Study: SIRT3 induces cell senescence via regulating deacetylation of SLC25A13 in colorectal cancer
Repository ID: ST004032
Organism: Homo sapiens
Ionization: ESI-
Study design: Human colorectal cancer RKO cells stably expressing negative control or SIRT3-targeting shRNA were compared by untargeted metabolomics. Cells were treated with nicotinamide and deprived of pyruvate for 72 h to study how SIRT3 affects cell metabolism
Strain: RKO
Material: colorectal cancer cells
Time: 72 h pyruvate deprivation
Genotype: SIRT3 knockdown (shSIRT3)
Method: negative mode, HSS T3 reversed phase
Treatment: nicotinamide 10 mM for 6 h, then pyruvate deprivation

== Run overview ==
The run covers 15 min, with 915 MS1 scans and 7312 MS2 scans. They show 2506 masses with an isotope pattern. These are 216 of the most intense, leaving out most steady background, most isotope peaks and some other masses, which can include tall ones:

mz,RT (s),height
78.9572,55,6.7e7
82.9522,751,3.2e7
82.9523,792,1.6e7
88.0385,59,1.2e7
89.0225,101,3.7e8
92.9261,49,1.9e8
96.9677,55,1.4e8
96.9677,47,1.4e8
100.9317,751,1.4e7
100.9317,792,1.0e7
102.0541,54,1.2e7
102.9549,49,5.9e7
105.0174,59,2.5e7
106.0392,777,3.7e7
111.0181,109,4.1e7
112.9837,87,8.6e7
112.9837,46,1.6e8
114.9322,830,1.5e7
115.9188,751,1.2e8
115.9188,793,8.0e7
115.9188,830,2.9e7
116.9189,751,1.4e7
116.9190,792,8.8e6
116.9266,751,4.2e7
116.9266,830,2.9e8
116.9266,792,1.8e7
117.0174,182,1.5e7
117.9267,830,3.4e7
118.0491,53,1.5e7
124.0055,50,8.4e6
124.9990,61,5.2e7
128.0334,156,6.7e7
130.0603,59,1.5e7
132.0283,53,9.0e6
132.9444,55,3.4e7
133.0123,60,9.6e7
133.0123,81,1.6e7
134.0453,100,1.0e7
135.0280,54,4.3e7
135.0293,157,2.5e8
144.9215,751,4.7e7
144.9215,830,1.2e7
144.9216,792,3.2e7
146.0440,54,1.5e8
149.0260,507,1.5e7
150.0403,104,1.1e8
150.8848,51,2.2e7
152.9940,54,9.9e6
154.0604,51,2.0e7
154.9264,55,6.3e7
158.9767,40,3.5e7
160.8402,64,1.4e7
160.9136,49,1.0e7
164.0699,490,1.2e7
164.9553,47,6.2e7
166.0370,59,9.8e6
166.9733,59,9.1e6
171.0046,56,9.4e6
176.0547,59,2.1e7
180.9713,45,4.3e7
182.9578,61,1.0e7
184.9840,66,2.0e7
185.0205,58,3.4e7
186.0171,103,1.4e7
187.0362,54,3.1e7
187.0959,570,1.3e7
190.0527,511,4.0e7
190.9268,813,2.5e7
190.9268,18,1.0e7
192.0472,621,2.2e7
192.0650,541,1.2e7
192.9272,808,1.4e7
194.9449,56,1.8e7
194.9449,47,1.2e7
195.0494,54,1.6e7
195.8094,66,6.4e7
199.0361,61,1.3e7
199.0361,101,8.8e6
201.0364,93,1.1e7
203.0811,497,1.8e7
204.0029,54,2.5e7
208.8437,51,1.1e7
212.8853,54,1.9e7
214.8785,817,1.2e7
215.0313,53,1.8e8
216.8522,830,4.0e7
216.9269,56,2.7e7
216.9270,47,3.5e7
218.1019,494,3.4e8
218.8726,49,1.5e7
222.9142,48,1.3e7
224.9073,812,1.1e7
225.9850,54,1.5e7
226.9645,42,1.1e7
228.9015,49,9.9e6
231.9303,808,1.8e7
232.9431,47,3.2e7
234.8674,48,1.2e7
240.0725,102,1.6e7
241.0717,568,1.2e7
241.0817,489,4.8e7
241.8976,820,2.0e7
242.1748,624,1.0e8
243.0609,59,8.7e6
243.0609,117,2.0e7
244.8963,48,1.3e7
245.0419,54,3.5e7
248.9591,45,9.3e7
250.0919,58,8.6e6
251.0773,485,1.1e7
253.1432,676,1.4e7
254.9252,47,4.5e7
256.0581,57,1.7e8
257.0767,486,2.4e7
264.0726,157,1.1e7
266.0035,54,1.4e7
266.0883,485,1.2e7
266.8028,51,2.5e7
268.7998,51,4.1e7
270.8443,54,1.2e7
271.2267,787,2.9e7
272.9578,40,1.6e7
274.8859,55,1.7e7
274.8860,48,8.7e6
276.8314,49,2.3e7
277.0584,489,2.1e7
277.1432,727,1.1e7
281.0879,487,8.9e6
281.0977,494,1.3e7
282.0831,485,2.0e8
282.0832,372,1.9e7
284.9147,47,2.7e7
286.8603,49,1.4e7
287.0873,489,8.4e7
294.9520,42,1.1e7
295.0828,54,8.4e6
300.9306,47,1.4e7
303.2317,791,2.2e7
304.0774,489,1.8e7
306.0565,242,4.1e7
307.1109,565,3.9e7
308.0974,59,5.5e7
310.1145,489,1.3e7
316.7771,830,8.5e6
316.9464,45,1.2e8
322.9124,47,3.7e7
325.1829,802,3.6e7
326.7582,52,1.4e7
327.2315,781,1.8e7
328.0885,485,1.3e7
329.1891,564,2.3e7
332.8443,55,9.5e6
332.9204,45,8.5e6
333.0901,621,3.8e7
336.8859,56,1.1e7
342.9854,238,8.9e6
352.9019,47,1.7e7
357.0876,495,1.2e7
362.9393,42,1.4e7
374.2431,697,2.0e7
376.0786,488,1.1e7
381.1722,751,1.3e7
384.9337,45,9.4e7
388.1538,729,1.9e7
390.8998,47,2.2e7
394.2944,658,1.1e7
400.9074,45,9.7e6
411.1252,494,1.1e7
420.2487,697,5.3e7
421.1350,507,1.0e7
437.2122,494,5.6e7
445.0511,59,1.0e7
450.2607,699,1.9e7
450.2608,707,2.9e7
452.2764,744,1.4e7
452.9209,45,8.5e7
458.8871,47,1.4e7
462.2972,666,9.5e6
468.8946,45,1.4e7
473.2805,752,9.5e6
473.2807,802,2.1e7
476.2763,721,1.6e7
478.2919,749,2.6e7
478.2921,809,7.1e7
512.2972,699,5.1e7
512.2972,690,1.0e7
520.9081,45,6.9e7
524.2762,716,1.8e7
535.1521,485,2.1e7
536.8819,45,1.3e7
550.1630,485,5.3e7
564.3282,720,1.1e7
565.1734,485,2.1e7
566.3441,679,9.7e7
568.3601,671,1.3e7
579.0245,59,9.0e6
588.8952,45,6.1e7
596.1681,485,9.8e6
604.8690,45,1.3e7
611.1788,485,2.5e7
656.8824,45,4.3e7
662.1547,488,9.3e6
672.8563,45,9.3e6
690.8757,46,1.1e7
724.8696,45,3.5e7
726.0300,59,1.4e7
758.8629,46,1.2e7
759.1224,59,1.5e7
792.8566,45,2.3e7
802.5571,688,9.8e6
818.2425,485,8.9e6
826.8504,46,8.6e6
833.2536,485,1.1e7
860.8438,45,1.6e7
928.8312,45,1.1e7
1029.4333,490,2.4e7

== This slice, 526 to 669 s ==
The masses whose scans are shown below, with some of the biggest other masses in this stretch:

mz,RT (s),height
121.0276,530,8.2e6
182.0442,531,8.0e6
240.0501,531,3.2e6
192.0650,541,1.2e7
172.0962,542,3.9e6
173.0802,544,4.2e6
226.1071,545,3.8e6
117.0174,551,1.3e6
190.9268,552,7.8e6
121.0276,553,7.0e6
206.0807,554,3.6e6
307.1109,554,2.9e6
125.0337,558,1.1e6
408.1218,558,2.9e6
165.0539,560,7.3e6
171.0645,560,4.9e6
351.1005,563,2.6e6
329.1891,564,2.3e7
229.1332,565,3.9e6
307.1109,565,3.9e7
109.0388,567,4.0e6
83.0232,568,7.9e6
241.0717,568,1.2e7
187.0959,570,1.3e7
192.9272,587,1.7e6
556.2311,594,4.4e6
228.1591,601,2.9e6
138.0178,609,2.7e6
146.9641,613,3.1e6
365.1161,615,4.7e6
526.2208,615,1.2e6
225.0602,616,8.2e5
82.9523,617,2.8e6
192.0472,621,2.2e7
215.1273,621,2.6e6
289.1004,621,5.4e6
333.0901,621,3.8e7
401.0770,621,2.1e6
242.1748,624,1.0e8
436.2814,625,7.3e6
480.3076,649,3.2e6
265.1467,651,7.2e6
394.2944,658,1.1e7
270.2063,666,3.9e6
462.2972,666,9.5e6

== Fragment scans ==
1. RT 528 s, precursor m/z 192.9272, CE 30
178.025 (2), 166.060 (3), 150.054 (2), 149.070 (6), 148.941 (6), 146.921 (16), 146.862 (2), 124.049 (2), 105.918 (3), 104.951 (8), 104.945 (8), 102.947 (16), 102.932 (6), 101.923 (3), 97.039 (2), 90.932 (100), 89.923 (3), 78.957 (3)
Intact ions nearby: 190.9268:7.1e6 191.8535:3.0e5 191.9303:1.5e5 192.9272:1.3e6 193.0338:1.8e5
Reads as inorganic or metal-containing ion. Estimated probability 0.80.

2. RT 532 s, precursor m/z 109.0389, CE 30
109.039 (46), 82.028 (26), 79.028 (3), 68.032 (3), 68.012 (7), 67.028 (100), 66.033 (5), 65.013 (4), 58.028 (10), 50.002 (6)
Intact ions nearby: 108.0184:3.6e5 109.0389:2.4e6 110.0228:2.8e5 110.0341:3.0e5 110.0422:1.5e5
Mass differences fit HCN to 82.028, C2H2O to 67.028. No formula scored well. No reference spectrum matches.

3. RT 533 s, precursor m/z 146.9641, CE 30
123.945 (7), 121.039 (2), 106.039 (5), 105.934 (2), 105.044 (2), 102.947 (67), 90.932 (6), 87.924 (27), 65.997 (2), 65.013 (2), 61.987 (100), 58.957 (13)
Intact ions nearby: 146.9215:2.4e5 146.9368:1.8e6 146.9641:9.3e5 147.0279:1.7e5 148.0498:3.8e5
Reads as inorganic or metal-containing ion. Estimated probability 0.80. The spectrum may be mixed.

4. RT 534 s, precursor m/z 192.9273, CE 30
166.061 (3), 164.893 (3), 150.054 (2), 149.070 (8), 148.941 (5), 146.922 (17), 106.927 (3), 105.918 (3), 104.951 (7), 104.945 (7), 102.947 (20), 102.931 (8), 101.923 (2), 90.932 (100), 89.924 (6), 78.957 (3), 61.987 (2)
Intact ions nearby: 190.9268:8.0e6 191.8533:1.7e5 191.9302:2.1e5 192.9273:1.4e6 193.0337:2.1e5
Reads as inorganic or metal-containing ion. Estimated probability 0.80.

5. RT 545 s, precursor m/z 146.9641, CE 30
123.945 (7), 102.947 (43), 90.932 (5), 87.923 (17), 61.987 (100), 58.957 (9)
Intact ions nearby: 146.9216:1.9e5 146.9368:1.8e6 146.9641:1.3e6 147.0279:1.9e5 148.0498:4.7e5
Reads as inorganic or metal-containing ion. Estimated probability 0.80. The spectrum may be mixed.

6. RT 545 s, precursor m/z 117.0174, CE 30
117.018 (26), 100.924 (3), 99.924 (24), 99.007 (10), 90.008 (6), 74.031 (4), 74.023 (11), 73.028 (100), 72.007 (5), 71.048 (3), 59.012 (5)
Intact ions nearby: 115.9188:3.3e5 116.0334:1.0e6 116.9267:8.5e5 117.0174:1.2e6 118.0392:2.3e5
Reads as inorganic or metal-containing ion. This scan alone may not settle the call. Estimated probability 0.78.

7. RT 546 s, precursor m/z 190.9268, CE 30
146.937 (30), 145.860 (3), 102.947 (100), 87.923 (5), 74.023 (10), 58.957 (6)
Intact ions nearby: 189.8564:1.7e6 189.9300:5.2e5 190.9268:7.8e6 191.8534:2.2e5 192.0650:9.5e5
Reads as inorganic or metal-containing ion. Estimated probability 0.80.

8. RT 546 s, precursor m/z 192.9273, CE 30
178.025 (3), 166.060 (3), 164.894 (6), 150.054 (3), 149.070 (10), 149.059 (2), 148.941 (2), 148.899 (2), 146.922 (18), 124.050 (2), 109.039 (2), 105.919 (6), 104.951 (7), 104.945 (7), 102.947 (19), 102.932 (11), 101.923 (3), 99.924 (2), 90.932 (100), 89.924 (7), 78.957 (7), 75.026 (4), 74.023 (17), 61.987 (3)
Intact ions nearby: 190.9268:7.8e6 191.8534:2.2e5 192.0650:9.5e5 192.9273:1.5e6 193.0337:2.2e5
Reads as inorganic or metal-containing ion. Estimated probability 0.80.

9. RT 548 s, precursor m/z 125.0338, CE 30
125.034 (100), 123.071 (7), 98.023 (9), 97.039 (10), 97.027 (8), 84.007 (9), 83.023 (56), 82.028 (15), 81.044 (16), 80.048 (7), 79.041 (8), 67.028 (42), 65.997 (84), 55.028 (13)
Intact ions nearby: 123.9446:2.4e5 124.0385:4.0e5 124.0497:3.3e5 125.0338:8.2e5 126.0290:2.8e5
Mass differences fit CO to 97.039, C2H2O to 83.023, HNCO to 82.028, CO2 to 81.044. No formula scored well. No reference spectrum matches.

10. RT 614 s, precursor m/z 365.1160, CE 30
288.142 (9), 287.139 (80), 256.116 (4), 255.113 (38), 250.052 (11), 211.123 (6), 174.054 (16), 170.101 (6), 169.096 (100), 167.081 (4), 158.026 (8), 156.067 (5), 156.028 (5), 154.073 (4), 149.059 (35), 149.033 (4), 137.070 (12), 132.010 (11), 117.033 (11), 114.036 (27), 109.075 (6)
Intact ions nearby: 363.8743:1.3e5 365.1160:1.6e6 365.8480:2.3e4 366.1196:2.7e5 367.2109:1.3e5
[M-H]- of C17H22N2O5S; best candidate, uncertain: COC(=O)C(NC(=O)Cc1ccccc1)C1NC(C(=O)O)C(C)(C)S1. Estimated probability 0.52.
Candidates for C17H22N2O5S [M-H]-, with the chance of each:
  COC(=O)C(NC(=O)Cc1ccccc1)C1NC(C(=O)O)C(C)(C)S1, p=0.52
  COC(=O)C(=CNC(C(=O)O)C(C)(C)S)NC(=O)Cc1ccccc1, p=0.06
  not listed, p=0.42
Annotated peaks:
  149.059 C9H9O2-
  156.028 C6H6NO4-
  158.026 C6H8NO2S-
  167.081 C8H11N2O2- loss of C9H10O3S
  169.096 C8H13N2O2- loss of C9H8O3S
  174.054 C10H8NO2- loss of C7H13NO3S
  211.123 C14H15N2- loss of C3H6O5S
  250.052 C12H12NO3S- loss of C5H9NO2
  255.113 C15H15N2O2- loss of C2H6O3S
  287.139 C16H19N2O3- loss of CH2O2S

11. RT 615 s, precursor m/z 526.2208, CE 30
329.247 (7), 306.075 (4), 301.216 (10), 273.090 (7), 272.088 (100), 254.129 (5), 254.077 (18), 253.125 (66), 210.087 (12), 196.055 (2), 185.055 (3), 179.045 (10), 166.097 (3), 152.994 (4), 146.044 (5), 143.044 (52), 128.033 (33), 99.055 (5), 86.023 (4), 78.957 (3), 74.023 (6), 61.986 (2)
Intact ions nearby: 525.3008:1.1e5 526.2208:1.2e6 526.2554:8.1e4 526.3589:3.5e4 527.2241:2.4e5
Best ion formula, uncertain: C24H36N3O8S-. Estimated probability 0.88.
Annotated peaks:
  143.044 C5H7N2O3-
  146.044 C5H8NO4-
  179.045 C8H7N2O3-
  210.087 C9H12N3O3-
  253.125 C14H21O2S-
  254.077 C10H12N3O5-
  272.088 C10H14N3O6-
  301.216 C20H29O2-
  306.075 C10H16N3O6S-
  329.247 C22H33O2- loss of C2H3N3O6S

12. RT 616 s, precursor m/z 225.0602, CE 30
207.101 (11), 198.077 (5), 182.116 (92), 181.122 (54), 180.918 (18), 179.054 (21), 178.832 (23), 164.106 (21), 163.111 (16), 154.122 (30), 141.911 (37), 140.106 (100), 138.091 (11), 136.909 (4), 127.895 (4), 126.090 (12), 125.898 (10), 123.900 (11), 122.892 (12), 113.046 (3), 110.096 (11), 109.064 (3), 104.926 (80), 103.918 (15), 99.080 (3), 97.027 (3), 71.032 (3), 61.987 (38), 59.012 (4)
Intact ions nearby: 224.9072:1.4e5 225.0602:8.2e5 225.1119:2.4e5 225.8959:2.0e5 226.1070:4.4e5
Reads as inorganic or metal-containing ion. This scan alone may not settle the call. Estimated probability 0.78.

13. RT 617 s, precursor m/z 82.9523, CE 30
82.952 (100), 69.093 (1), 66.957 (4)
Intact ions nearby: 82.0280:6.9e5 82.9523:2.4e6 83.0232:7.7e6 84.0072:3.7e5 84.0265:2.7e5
Reads as inorganic or metal-containing ion. This scan alone may not settle the call. Estimated probability 0.78. The spectrum may be mixed.

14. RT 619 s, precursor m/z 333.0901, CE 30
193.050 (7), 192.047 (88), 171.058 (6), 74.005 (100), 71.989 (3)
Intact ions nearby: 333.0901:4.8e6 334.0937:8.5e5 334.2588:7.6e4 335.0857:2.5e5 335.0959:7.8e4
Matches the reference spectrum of Penicillin G. Formula C16H18N2O4S, ion [M-H]-, structure CC1(C)SC2C(NC(=O)Cc3ccccc3)C(=O)N2C1C(=O)O.
Annotated peaks:
  171.058 C7H11N2OS- loss of C9H6O3
  192.047 C10H10NOS- loss of C6H7NO3

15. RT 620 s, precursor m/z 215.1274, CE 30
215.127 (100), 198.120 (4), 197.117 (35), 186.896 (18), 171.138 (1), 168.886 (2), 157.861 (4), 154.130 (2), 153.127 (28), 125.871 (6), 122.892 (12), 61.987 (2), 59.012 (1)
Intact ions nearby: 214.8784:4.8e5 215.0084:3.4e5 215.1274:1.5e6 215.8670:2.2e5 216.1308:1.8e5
Best ion formula, uncertain: C11H19O4-. The call may need more than this one scan. Estimated probability 0.69.
Annotated peaks:
  153.127 C10H17O- loss of CH2O3
  197.117 C11H17O3- loss of H2O
  215.127 C11H19O4- precursor

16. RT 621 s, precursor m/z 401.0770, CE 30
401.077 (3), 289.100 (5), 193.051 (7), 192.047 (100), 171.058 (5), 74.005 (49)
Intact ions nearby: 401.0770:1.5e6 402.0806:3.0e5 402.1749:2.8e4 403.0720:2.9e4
Appears at about the same time as scan 14, and together they fit one molecule, C16H18N2O4S, as [M-H]- there and [M-H+HCOONa]- here. Likely Penicillin G, CC1(C)SC2C(NC(=O)Cc3ccccc3)C(=O)N2C1C(=O)O or a close isomer (C16H18N2O4S, [M-H+HCOONa]-). Another ion of the same compound would help confirm this. Estimated probability 0.80.
Annotated peaks:
  171.058 C7H11N2OS-
  289.100 C15H17N2O2S- loss of C2HNaO4
  401.077 C17H18N2NaO6S- precursor

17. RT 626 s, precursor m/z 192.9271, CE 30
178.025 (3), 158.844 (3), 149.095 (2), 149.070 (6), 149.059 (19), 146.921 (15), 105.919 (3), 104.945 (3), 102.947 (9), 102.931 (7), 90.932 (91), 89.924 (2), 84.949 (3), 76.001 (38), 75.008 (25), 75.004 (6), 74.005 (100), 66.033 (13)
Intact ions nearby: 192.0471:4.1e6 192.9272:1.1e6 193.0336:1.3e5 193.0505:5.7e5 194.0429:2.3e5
Reads as inorganic or metal-containing ion. This scan alone may not settle the call. Estimated probability 0.78.

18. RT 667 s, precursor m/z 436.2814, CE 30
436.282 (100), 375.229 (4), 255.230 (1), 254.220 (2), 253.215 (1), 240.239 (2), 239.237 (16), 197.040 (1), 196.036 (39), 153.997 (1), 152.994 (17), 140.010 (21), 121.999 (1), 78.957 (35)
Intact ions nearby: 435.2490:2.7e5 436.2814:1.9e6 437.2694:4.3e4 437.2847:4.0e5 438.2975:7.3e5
Composition C21H43NO6P-; not identified further. Estimated probability 1.00.
Annotated peaks:
  140.010 C2H7NO4P-
  152.994 C3H6O5P-
  196.036 C5H11NO5P-
  239.237 C16H31O- loss of C5H12NO5P
  375.229 C19H36O5P- loss of C2H7NO
  436.282 C21H43NO6P- precursor

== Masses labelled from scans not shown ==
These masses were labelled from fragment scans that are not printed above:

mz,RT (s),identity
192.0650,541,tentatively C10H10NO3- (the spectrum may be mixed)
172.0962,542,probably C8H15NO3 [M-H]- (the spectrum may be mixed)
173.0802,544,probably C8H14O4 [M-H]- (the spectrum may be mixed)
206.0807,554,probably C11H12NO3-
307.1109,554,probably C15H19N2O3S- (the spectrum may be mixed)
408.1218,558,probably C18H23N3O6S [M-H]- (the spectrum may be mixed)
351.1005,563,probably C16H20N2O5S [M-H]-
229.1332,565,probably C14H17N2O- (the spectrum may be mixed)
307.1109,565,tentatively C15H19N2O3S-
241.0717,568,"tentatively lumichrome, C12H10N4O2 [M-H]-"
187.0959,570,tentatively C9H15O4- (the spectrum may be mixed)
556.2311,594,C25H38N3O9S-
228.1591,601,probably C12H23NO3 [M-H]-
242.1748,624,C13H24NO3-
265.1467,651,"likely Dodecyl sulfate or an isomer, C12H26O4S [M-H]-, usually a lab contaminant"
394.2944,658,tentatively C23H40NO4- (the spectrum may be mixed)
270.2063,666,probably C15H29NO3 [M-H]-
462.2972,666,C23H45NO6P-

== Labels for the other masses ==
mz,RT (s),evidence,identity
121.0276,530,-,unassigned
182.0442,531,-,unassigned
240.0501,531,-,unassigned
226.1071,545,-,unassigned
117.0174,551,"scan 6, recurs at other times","probably an inorganic or metal-containing ion (perhaps background, or a peak's tail)"
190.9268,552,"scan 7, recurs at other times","probably an inorganic or metal-containing ion (perhaps background, or a peak's tail)"
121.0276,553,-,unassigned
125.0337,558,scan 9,unassigned
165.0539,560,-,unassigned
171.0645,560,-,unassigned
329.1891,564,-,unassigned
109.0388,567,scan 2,unassigned
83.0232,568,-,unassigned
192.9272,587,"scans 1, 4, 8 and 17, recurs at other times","probably an inorganic or metal-containing ion (perhaps background, or a peak's tail)"
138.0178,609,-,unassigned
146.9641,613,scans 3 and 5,probably an inorganic or metal-containing ion
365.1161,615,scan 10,"tentatively COC(=O)C(NC(=O)Cc1ccccc1)C1NC(C(=O)O)C(C)(C)S1, C17H22N2O5S [M-H]-"
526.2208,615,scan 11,tentatively C24H36N3O8S-
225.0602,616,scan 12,probably an inorganic or metal-containing ion
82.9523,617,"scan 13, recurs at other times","probably an inorganic or metal-containing ion (perhaps background, or a peak's tail)"
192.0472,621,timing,probably an in-source fragment of the molecule that gives 333.0901 (putatively Penicillin G)
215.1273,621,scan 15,tentatively C11H19O4-
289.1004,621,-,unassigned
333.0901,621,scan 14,"putatively Penicillin G, C16H18N2O4S [M-H]-"
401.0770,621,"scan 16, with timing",probably [M-H+HCOONa]- of the molecule that gives 333.0901 (putatively Penicillin G)
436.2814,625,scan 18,C21H43NO6P-
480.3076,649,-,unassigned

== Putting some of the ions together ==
- At 621 s, 3 masses probably come from one molecule, putatively Penicillin G (C16H18N2O4S): 333.0901 [M-H]-, 401.0770 [M-H+HCOONa]- and 192.0472 fragment.